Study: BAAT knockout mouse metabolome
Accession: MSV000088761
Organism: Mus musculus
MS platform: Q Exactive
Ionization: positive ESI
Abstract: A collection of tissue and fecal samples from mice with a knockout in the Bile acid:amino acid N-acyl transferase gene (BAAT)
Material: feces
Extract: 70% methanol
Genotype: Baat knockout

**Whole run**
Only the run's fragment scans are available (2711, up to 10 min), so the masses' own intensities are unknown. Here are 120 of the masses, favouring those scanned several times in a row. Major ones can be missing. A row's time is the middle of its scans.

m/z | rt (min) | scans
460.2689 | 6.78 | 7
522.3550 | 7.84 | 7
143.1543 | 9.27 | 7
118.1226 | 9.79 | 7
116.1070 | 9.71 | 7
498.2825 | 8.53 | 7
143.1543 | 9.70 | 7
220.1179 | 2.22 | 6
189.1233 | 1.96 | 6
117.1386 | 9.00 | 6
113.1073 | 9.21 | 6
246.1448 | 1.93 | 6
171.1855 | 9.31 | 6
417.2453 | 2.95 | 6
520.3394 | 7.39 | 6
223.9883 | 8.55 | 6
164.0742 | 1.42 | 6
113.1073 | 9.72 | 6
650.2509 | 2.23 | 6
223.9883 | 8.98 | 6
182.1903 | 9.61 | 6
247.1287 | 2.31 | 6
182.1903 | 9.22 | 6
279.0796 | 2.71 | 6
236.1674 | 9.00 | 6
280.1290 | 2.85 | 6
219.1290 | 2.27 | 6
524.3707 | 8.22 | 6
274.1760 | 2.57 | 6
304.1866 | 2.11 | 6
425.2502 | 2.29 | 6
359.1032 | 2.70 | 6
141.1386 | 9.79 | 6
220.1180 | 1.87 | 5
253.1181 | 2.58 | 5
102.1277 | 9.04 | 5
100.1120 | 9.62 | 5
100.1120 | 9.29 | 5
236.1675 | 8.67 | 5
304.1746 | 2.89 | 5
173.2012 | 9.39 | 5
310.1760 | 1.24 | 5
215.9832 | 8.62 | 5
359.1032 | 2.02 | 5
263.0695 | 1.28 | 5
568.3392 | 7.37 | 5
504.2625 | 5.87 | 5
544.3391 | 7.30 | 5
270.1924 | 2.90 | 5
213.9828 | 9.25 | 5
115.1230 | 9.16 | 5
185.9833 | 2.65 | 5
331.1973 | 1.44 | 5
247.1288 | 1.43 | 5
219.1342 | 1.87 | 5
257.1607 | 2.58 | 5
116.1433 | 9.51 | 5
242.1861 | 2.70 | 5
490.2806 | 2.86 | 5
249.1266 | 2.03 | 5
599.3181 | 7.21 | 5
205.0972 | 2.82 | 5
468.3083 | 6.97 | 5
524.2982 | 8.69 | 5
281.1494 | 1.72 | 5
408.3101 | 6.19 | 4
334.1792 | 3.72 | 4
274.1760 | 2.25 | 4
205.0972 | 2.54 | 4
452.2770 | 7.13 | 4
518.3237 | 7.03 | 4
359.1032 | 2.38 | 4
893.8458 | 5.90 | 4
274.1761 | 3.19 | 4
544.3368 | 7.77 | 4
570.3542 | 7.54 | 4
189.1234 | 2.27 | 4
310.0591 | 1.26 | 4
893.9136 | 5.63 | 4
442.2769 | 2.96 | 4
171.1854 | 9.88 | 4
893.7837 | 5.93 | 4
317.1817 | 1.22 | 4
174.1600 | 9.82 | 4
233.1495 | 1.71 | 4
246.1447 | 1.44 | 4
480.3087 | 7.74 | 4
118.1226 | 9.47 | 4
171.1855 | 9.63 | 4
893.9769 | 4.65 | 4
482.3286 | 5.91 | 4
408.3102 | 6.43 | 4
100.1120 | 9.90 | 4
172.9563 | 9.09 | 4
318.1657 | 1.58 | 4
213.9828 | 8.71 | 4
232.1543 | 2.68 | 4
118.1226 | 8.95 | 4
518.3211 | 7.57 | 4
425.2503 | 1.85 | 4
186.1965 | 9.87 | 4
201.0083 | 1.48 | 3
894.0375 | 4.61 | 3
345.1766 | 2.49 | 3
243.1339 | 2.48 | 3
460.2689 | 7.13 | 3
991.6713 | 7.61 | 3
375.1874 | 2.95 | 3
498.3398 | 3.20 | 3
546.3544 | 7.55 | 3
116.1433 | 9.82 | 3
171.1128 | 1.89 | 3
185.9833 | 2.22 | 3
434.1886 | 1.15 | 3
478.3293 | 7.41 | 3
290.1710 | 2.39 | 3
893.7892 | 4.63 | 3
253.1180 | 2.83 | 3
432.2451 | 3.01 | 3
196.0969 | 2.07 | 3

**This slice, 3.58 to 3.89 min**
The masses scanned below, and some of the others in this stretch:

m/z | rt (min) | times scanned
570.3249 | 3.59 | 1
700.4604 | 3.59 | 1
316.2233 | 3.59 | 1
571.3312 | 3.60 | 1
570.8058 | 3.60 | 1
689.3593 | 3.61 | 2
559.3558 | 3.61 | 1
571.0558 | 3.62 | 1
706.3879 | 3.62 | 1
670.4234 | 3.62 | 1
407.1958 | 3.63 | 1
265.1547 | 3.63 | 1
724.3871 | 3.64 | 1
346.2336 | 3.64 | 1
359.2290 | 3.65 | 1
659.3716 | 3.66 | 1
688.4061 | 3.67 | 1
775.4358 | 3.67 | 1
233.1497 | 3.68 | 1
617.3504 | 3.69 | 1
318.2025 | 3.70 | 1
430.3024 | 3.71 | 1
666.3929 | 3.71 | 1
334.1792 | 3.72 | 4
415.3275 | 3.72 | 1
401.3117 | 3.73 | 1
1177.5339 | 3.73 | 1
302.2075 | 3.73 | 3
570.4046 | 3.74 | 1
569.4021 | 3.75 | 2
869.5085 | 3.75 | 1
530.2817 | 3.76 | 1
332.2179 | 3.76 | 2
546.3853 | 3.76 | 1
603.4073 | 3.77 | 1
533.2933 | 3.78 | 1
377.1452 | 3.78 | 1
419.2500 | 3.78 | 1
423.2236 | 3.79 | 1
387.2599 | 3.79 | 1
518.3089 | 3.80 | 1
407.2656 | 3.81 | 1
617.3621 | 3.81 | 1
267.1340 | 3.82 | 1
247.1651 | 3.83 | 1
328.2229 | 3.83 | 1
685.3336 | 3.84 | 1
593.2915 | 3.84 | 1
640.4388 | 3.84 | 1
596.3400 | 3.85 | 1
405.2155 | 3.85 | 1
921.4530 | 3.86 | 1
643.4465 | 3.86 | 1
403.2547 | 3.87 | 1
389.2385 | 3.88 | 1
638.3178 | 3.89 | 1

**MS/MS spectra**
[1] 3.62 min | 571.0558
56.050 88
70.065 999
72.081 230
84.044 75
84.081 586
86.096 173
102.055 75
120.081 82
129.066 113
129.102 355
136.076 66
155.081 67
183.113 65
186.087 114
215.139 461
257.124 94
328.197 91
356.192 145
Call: Small ions: 155.081 C7H11N2O2+, 136.076 C8H10NO+, 129.102 C6H13N2O+, 129.066 C5H9N2O2+, 120.081 C8H10N+, 102.055 C4H8NO2+, 86.096 C5H12N+, 84.081 C5H10N+, 84.044 C4H6NO+, 72.081 C4H10N+, 70.065 C4H8N+, 56.050 C3H6N+. No confident formula. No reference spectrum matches.

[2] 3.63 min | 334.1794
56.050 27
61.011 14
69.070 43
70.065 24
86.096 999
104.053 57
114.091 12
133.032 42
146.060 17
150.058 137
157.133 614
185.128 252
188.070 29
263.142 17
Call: C14H28N3O4S+; most likely C14H27N3O4S as [M+H]+. No structure assigned. Class: Polypeptides.
Ranked candidates for C14H27N3O4S [M+H]+:
Ile-Ala-Met, CCC(C)C(N)C(=O)NC(C)C(=O)NC(CCSC)C(=O)O, p=0.50
other, p=0.50
Peak formulas, by exact mass:
185.128 C9H17N2O2+
157.133 C8H17N2O+
150.058 C5H12NO2S+
133.032 C5H9O2S+
104.053 C4H10NS+
86.096 C5H12N+
69.070 C5H9+

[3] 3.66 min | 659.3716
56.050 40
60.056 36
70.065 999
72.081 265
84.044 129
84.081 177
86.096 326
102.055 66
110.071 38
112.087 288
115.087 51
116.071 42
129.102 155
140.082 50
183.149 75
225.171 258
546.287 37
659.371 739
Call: Ion formula probably C28H51N8O10+.
Peak formulas, by exact mass:
659.371 C28H51N8O10+ precursor
225.171 C11H21N4O+
183.149 C10H19N2O+
140.082 C6H10N3O+
129.102 C6H13N2O+
116.071 C5H10NO2+
115.087 C5H11N2O+
112.087 C5H10N3+
102.055 C4H8NO2+
86.096 C5H12N+
84.081 C5H10N+
84.044 C4H6NO+
72.081 C4H10N+
70.065 C4H8N+

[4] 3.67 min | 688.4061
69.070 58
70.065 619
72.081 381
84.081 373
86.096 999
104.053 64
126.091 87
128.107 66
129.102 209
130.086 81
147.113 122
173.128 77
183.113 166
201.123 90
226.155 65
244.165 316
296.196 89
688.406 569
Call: Ion formula probably C31H58N7O8S+.
Ranked candidates for C31H57N7O8S [M+H]+:
CCC(C)C(NC(=O)C(NC(=O)C(N)C(C)C)C(C)O)C(=O)NC(CCSC)C(=O)N1CCCC1C(=O)NC(CCCCN)C(=O)O, p=0.21
other, p=0.79
Peak formulas, by exact mass:
688.406 C31H58N7O8S+ precursor
296.196 C15H26N3O3+
244.165 C11H22N3O3+
226.155 C11H20N3O2+
201.123 C9H17N2O3+
183.113 C9H15N2O2+
173.128 C8H17N2O2+
147.113 C6H15N2O2+
130.086 C6H12NO2+
129.102 C6H13N2O+
128.107 C7H14NO+
126.091 C7H12NO+
104.053 C4H10NS+
86.096 C5H12N+
84.081 C5H10N+
72.081 C4H10N+
70.065 C4H8N+
69.070 C5H9+

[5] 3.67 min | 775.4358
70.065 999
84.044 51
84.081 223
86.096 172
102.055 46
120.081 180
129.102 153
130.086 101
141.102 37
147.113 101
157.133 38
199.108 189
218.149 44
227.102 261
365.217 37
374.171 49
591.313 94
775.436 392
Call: Ion formula probably C37H59N8O10+.
Peak formulas, by exact mass:
775.436 C37H59N8O10+ precursor
591.313 C28H43N6O8+
227.102 C10H15N2O4+
218.149 C9H20N3O3+
199.108 C9H15N2O3+
147.113 C6H15N2O2+
130.086 C6H12NO2+
129.102 C6H13N2O+
120.081 C8H10N+
102.055 C4H8NO2+
86.096 C5H12N+
84.081 C5H10N+
84.044 C4H6NO+
70.065 C4H8N+

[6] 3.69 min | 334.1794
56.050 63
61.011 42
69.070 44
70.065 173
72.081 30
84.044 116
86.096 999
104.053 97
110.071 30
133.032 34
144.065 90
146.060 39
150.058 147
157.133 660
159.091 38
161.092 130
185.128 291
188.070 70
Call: C14H28N3O4S+; most likely C14H27N3O4S as [M+H]+. No structure assigned.
Peak formulas, by exact mass:
185.128 C9H17N2O2+
161.092 C6H13N2O3+
157.133 C8H17N2O+
150.058 C5H12NO2S+
144.065 C6H10NO3+
104.053 C4H10NS+
86.096 C5H12N+
84.044 C4H6NO+
70.065 C4H8N+
69.070 C5H9+
61.011 C2H5S+
56.050 C3H6N+

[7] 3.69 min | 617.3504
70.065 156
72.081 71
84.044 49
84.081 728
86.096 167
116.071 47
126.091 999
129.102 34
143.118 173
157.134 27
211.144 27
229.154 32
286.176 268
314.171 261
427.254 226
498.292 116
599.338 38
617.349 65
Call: Candidate ion formulas, none certain: C27H49N6O10+, score 0.85. The first would be C27H48N6O10 as [M+H]+. Under C27H49N6O10+: peaks explained: 498.292 C23H40N5O7+, 314.171 C14H24N3O5+, 286.176 C13H24N3O4+, 143.118 C7H15N2O+, 126.091 C7H12NO+, 116.071 C5H10NO2+, 86.096 C5H12N+, 84.081 C5H10N+, 84.044 C4H6NO+, 72.081 C4H10N+, 70.065 C4H8N+. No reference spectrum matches.

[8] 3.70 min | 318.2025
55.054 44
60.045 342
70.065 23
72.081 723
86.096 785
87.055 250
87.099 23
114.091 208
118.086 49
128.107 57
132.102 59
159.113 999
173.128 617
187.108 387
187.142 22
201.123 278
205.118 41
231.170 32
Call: C14H28N3O5+; most likely C14H27N3O5 as [M+H]+. No structure assigned. Class: Carboxylic acids and derivatives.
Ranked candidates for C14H27N3O5 [M+H]+:
Ser-Val-Ile, CCC(C)C(NC(=O)C(NC(=O)C(N)CO)C(C)C)C(=O)O, p=0.20
Ser-Val-Leu, CC(C)CC(NC(=O)C(NC(=O)C(N)CO)C(C)C)C(=O)O, p=0.15
Ser-Leu-Val, CC(C)CC(NC(=O)C(N)CO)C(=O)NC(C(=O)O)C(C)C, p=0.07
other, p=0.58
Peak formulas, by exact mass:
205.118 C8H17N2O4+
201.123 C9H17N2O3+
187.108 C8H15N2O3+
173.128 C8H17N2O2+
159.113 C7H15N2O2+
132.102 C6H14NO2+
128.107 C7H14NO+
118.086 C5H12NO2+
114.091 C6H12NO+
87.055 C3H7N2O+
86.096 C5H12N+
72.081 C4H10N+
60.045 C2H6NO+
55.054 C4H7+

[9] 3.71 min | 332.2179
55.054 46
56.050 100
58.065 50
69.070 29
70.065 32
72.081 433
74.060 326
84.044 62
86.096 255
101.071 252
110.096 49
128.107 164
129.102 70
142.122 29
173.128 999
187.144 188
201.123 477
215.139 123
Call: C15H30N3O5+; most likely C15H29N3O5 as [M+H]+. No structure assigned.
Ranked candidates for C15H29N3O5 [M+H]+:
Thr-Val-Leu, CC(C)CC(NC(=O)C(NC(=O)C(N)C(C)O)C(C)C)C(=O)O, p=0.20
Thr-Val-Ile, CCC(C)C(NC(=O)C(NC(=O)C(N)C(C)O)C(C)C)C(=O)O, p=0.14
other, p=0.66
Peak formulas, by exact mass:
215.139 C10H19N2O3+
201.123 C9H17N2O3+
187.144 C9H19N2O2+
173.128 C8H17N2O2+
129.102 C6H13N2O+
128.107 C7H14NO+
110.096 C7H12N+
101.071 C4H9N2O+
86.096 C5H12N+
84.044 C4H6NO+
74.060 C3H8NO+
72.081 C4H10N+
58.065 C3H8N+
56.050 C3H6N+
55.054 C4H7+

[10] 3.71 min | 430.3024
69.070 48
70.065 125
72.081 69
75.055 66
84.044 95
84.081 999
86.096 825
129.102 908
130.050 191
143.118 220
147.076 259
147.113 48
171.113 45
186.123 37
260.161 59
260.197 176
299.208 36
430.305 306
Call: C20H40N5O5+; most likely C20H39N5O5 as [M+H]+. No structure assigned.
Peak formulas, by exact mass:
430.305 C20H40N5O5+ precursor
260.197 C12H26N3O3+
171.113 C8H15N2O2+
147.113 C6H15N2O2+
147.076 C5H11N2O3+
143.118 C7H15N2O+
130.050 C5H8NO3+
129.102 C6H13N2O+
86.096 C5H12N+
84.081 C5H10N+
84.044 C4H6NO+
75.055 C2H7N2O+
72.081 C4H10N+
70.065 C4H8N+
69.070 C5H9+

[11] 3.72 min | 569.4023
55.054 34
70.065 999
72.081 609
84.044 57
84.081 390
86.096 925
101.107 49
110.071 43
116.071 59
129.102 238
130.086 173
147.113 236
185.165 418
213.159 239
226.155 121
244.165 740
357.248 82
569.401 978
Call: C28H53N6O6+; most likely C28H52N6O6 as [M+H]+. No structure assigned. Class: Polypeptides.
Peak formulas, by exact mass:
569.401 C28H53N6O6+ precursor
357.248 C17H33N4O4+
244.165 C11H22N3O3+
226.155 C11H20N3O2+
213.159 C11H21N2O2+
185.165 C10H21N2O+
147.113 C6H15N2O2+
130.086 C6H12NO2+
129.102 C6H13N2O+
116.071 C5H10NO2+
110.071 C5H8N3+
101.107 C5H13N2+
86.096 C5H12N+
84.081 C5H10N+
84.044 C4H6NO+
72.081 C4H10N+
70.065 C4H8N+

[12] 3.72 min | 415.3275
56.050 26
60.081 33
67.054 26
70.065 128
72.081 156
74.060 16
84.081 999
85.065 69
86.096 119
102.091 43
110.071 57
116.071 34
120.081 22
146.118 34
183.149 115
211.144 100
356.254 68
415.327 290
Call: Candidate ion formulas, none certain: C21H43N4O4+, score 0.60. The first would be C21H42N4O4 as [M+H]+. Under C21H43N4O4+: assigned ions: 356.254 C18H34N3O4+, 211.144 C11H19N2O2+, 183.149 C10H19N2O+, 110.071 C5H8N3+, 102.091 C5H12NO+, 86.096 C5H12N+, 85.065 C5H9O+, 84.081 C5H10N+, 72.081 C4H10N+, 70.065 C4H8N+. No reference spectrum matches.

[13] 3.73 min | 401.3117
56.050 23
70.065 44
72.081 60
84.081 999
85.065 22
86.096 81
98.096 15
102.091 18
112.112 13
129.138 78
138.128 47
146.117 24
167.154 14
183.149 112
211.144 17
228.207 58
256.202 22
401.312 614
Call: Ion formula probably C20H41N4O4+.
Peak formulas, by exact mass:
401.312 C20H41N4O4+ precursor
228.207 C12H26N3O+
183.149 C10H19N2O+
138.128 C9H16N+
129.138 C7H17N2+
86.096 C5H12N+
84.081 C5H10N+
72.081 C4H10N+
70.065 C4H8N+

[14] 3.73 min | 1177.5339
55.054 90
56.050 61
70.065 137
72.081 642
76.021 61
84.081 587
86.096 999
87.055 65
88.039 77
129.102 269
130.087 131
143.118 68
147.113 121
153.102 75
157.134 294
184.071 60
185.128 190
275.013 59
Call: Small ions: 157.134 C8H17N2O+, 147.113 C6H15N2O2+, 143.118 C7H15N2O+, 130.087 C6H12NO2+, 129.102 C6H13N2O+, 88.039 C3H6NO2+, 87.055 C3H7N2O+, 86.096 C5H12N+, 84.081 C5H10N+, 72.081 C4H10N+, 70.065 C4H8N+, 56.050 C3H6N+, 55.054 C4H7+. No confident formula. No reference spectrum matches.

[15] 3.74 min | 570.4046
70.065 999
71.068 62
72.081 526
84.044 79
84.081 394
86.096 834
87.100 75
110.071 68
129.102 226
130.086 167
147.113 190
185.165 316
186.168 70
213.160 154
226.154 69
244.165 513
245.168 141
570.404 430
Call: C28H53N6O6+; most likely C28H52N6O6 as [M+H]+. No structure assigned. What was isolated is the M+1 isotope of that ion.

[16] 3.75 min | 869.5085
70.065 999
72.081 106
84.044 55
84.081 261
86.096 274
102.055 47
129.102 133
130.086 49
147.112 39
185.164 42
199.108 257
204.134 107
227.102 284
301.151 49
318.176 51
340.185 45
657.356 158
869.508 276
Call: C39H69N10O12+; most likely C39H68N10O12 as [M+H]+. No structure assigned.
Peak formulas, by exact mass:
869.508 C39H69N10O12+ precursor
657.356 C28H49N8O10+
318.176 C12H24N5O5+
301.151 C12H21N4O5+
227.102 C10H15N2O4+
204.134 C8H18N3O3+
199.108 C9H15N2O3+
185.164 C10H21N2O+
130.086 C6H12NO2+
129.102 C6H13N2O+
102.055 C4H8NO2+
86.096 C5H12N+
84.081 C5H10N+
84.044 C4H6NO+
72.081 C4H10N+
70.065 C4H8N+

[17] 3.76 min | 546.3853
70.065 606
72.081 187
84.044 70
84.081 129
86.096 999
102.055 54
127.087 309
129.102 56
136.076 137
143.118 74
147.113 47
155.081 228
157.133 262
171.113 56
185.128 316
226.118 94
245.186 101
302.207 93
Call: Small ions: 171.113 C8H15N2O2+, 157.133 C8H17N2O+, 155.081 C7H11N2O2+, 143.118 C7H15N2O+, 136.076 C8H10NO+, 129.102 C6H13N2O+, 127.087 C6H11N2O+, 102.055 C4H8NO2+, 86.096 C5H12N+, 84.081 C5H10N+, 84.044 C4H6NO+, 72.081 C4H10N+, 70.065 C4H8N+. No confident formula. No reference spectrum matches.

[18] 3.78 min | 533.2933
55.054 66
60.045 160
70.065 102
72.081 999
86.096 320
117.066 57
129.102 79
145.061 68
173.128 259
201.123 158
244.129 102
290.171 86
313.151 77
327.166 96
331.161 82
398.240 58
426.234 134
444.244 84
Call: Ion formula probably C22H41N6O9+.
Peak formulas, by exact mass:
444.244 C19H34N5O7+ loss of C3H7NO2
426.234 C19H32N5O6+
398.240 C18H32N5O5+
331.161 C13H23N4O6+
313.151 C13H21N4O5+
290.171 C12H24N3O5+
244.129 C10H18N3O4+
201.123 C9H17N2O3+
173.128 C8H17N2O2+
145.061 C5H9N2O3+
129.102 C6H13N2O+
117.066 C4H9N2O2+
86.096 C5H12N+
72.081 C4H10N+
70.065 C4H8N+
60.045 C2H6NO+
55.054 C4H7+

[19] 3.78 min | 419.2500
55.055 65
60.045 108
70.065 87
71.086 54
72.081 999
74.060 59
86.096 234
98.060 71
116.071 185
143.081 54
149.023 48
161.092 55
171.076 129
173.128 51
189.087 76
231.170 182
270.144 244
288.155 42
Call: C18H35N4O7+; most likely C18H34N4O7 as [M+H]+. No structure assigned. A better scan would help confirm this.
Peak formulas, by exact mass:
288.155 C12H22N3O5+
270.144 C12H20N3O4+
231.170 C11H23N2O3+
189.087 C7H13N2O4+
173.128 C8H17N2O2+
171.076 C7H11N2O3+
161.092 C6H13N2O3+
149.023 C8H5O3+
143.081 C6H11N2O2+
116.071 C5H10NO2+
98.060 C5H8NO+
86.096 C5H12N+
74.060 C3H8NO+
72.081 C4H10N+
71.086 C5H11+
70.065 C4H8N+
60.045 C2H6NO+
55.055 C4H7+

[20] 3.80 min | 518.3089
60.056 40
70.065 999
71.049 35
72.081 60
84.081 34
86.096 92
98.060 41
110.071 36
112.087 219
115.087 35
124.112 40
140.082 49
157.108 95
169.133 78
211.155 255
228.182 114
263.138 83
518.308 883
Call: Small ions: 169.133 C9H17N2O+, 157.108 C6H13N4O+, 112.087 C5H10N3+, 86.096 C5H12N+, 72.081 C4H10N+, 70.065 C4H8N+. Candidate ion formulas, none certain: C25H40N7O5+, score 0.09. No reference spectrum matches.

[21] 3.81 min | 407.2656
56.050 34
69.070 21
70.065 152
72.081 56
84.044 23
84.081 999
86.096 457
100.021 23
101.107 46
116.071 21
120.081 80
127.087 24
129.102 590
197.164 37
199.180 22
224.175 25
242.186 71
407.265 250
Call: C21H35N4O4+; most likely C21H34N4O4 as [M+H]+. No structure assigned.
Ranked candidates for C21H34N4O4 [M+H]+:
Lys-Leu-Phe, CC(C)CC(NC(=O)C(N)CCCCN)C(=O)NC(Cc1ccccc1)C(=O)O, p=0.17
Lys-Ile-Phe, CCC(C)C(NC(=O)C(N)CCCCN)C(=O)NC(Cc1ccccc1)C(=O)O, p=0.12
Leu-Lys-Phe, CC(C)CC(N)C(=O)NC(CCCCN)C(=O)NC(Cc1ccccc1)C(=O)O, p=0.05
other, p=0.66
Peak formulas, by exact mass:
407.265 C21H35N4O4+ precursor
242.186 C12H24N3O2+
129.102 C6H13N2O+
120.081 C8H10N+
101.107 C5H13N2+
86.096 C5H12N+
84.081 C5H10N+
72.081 C4H10N+
70.065 C4H8N+

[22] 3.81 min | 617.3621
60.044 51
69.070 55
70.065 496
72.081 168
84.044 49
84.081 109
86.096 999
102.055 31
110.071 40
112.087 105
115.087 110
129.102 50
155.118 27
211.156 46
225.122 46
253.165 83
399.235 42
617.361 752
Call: C26H49N8O9+; most likely C26H48N8O9 as [M+H]+. No structure assigned.
Peak formulas, by exact mass:
617.361 C26H49N8O9+ precursor
399.235 C17H31N6O5+
225.122 C11H17N2O3+
211.156 C10H19N4O+
129.102 C6H13N2O+
115.087 C5H11N2O+
112.087 C5H10N3+
110.071 C5H8N3+
86.096 C5H12N+
84.081 C5H10N+
84.044 C4H6NO+
72.081 C4H10N+
70.065 C4H8N+
69.070 C5H9+
60.044 C2H6NO+

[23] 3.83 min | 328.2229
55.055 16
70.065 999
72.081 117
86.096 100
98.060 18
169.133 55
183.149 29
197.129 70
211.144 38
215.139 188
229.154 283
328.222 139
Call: C16H30N3O4+; most likely C16H29N3O4 as [M+H]+. No structure assigned.
Ranked candidates for C16H29N3O4 [M+H]+:
Ile-Pro-Val, CCC(C)C(N)C(=O)N1CCCC1C(=O)NC(C(=O)O)C(C)C, p=0.28
Leu-Pro-Val, CC(C)CC(N)C(=O)N1CCCC1C(=O)NC(C(=O)O)C(C)C, p=0.10
CCC(C)C(NC(=O)C1CCCN1C(=O)C(N)C(C)C)C(=O)O, p=0.03
other, p=0.59
Peak formulas, by exact mass:
328.222 C16H30N3O4+ precursor
229.154 C11H21N2O3+ loss of C5H9NO
215.139 C10H19N2O3+
197.129 C10H17N2O2+
169.133 C9H17N2O+
86.096 C5H12N+
72.081 C4H10N+
70.065 C4H8N+

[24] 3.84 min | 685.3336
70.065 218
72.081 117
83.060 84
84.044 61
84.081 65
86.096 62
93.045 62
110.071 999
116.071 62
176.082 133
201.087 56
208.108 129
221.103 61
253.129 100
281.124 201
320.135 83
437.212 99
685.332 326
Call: Small ions: 116.071 C5H10NO2+, 110.071 C5H8N3+, 93.045 C5H5N2+, 86.096 C5H12N+, 84.081 C5H10N+, 84.044 C4H6NO+, 83.060 C4H7N2+, 72.081 C4H10N+, 70.065 C4H8N+. Candidate ion formulas, none certain: C37H45N6O7+, score 0.33. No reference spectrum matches.

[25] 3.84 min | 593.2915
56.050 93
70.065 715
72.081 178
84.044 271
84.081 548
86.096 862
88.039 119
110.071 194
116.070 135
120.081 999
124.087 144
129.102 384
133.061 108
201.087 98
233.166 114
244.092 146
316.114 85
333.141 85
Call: Small ions: 129.102 C6H13N2O+, 124.087 C6H10N3+, 120.081 C8H10N+, 116.070 C5H10NO2+, 110.071 C5H8N3+, 88.039 C3H6NO2+, 86.096 C5H12N+, 84.081 C5H10N+, 84.044 C4H6NO+, 72.081 C4H10N+, 70.065 C4H8N+, 56.050 C3H6N+. No confident formula. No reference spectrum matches.

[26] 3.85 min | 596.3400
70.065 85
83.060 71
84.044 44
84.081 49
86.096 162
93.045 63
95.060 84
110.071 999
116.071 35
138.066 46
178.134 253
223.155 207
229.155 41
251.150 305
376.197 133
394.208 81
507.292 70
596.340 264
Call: C27H46N7O8+; most likely C27H45N7O8 as [M+H]+. No structure assigned.
Peak formulas, by exact mass:
596.340 C27H46N7O8+ precursor
507.292 C24H39N6O6+ loss of C3H7NO2
394.208 C18H28N5O5+
251.150 C12H19N4O2+
229.155 C11H21N2O3+
223.155 C11H19N4O+
178.134 C10H16N3+
138.066 C6H8N3O+
110.071 C5H8N3+
95.060 C5H7N2+
93.045 C5H5N2+
86.096 C5H12N+
84.081 C5H10N+
84.044 C4H6NO+
83.060 C4H7N2+
70.065 C4H8N+

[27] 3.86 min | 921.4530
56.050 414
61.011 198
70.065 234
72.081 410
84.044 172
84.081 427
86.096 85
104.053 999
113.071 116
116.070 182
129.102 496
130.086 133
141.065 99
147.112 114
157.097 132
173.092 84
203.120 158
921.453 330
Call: Small ions: 173.092 C7H13N2O3+, 157.097 C7H13N2O2+, 147.112 C6H15N2O2+, 141.065 C6H9N2O2+, 130.086 C6H12NO2+, 129.102 C6H13N2O+, 116.070 C5H10NO2+, 113.071 C5H9N2O+, 86.096 C5H12N+, 84.081 C5H10N+, 84.044 C4H6NO+, 72.081 C4H10N+, 70.065 C4H8N+, 56.050 C3H6N+. No confident formula. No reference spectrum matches.

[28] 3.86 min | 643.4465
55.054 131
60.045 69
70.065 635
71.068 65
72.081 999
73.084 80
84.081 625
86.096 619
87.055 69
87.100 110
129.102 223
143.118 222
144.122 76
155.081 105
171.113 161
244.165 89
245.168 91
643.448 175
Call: Small ions: 171.113 C8H15N2O2+, 155.081 C7H11N2O2+, 143.118 C7H15N2O+, 129.102 C6H13N2O+, 87.055 C3H7N2O+, 86.096 C5H12N+, 84.081 C5H10N+, 72.081 C4H10N+, 70.065 C4H8N+, 60.045 C2H6NO+, 55.054 C4H7+. Candidate ion formulas, none certain: C41H59N2O4+, score 0.41. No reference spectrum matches.

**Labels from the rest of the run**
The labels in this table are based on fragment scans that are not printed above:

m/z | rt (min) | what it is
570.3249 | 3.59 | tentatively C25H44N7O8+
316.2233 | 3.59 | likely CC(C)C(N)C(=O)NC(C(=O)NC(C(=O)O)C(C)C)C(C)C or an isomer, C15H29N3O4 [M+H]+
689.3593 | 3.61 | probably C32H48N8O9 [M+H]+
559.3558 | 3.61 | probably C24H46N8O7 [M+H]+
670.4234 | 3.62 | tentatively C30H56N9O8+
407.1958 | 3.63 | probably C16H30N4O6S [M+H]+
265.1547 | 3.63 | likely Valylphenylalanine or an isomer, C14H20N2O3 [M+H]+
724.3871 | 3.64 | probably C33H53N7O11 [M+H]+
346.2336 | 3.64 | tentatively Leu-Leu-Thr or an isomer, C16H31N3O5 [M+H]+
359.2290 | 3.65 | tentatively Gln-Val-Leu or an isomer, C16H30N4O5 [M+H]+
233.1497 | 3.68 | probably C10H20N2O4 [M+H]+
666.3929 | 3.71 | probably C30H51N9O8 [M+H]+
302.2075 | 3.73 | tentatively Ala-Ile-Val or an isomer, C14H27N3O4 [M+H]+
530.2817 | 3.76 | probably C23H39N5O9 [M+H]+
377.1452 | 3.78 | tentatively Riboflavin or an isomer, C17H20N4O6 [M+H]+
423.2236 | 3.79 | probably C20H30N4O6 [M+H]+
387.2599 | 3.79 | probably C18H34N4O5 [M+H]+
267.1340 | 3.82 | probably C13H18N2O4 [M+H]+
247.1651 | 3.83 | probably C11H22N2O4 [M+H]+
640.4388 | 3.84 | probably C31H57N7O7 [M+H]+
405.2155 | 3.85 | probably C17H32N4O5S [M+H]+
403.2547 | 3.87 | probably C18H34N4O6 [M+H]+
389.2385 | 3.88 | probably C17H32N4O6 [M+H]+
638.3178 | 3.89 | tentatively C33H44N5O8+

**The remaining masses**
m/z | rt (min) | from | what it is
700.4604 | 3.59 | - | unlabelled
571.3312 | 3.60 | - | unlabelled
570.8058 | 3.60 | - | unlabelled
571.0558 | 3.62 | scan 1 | unlabelled
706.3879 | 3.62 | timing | probably [M+NH4]+ of the molecule that gives 689.3593 (C32H48N8O9)
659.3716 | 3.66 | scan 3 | tentatively C28H51N8O10+
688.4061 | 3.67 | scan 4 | tentatively C31H58N7O8S+
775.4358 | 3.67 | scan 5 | tentatively C37H59N8O10+
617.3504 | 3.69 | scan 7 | unlabelled
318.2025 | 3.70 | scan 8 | probably C14H27N3O5 [M+H]+
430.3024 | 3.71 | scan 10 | probably C20H39N5O5 [M+H]+
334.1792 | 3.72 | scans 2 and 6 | probably C14H27N3O4S [M+H]+
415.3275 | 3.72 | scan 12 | unlabelled
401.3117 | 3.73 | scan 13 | tentatively C20H41N4O4+
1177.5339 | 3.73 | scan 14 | unlabelled
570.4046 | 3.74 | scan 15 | perhaps an isotope peak of C28H53N6O6+
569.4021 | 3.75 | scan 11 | probably C28H52N6O6 [M+H]+
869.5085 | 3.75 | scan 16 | probably C39H68N10O12 [M+H]+
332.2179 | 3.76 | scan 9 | probably C15H29N3O5 [M+H]+
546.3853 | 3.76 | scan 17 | unlabelled
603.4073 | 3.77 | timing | probably [2M+H]+ of the molecule that gives 302.2075 (tentatively Ala-Ile-Val or an isomer)
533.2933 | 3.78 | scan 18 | tentatively C22H41N6O9+
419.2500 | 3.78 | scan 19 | probably C18H34N4O7 [M+H]+
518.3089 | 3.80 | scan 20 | unlabelled
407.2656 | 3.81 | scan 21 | probably C21H34N4O4 [M+H]+
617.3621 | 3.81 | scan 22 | probably C26H48N8O9 [M+H]+
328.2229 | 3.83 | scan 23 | probably C16H29N3O4 [M+H]+
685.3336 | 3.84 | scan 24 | unlabelled
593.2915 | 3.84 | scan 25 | unlabelled
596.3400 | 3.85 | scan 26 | probably C27H45N7O8 [M+H]+
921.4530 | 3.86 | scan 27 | unlabelled
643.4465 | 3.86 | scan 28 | unlabelled

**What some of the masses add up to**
- At 3.61 min, 2 masses probably come from one molecule, C32H48N8O9: 689.3593 [M+H]+ and 706.3879 [M+NH4]+.
- At 3.73 min, 2 masses probably come from one molecule, tentatively Ala-Ile-Val or an isomer (C14H27N3O4): 302.2075 [M+H]+ and 603.4073 [2M+H]+.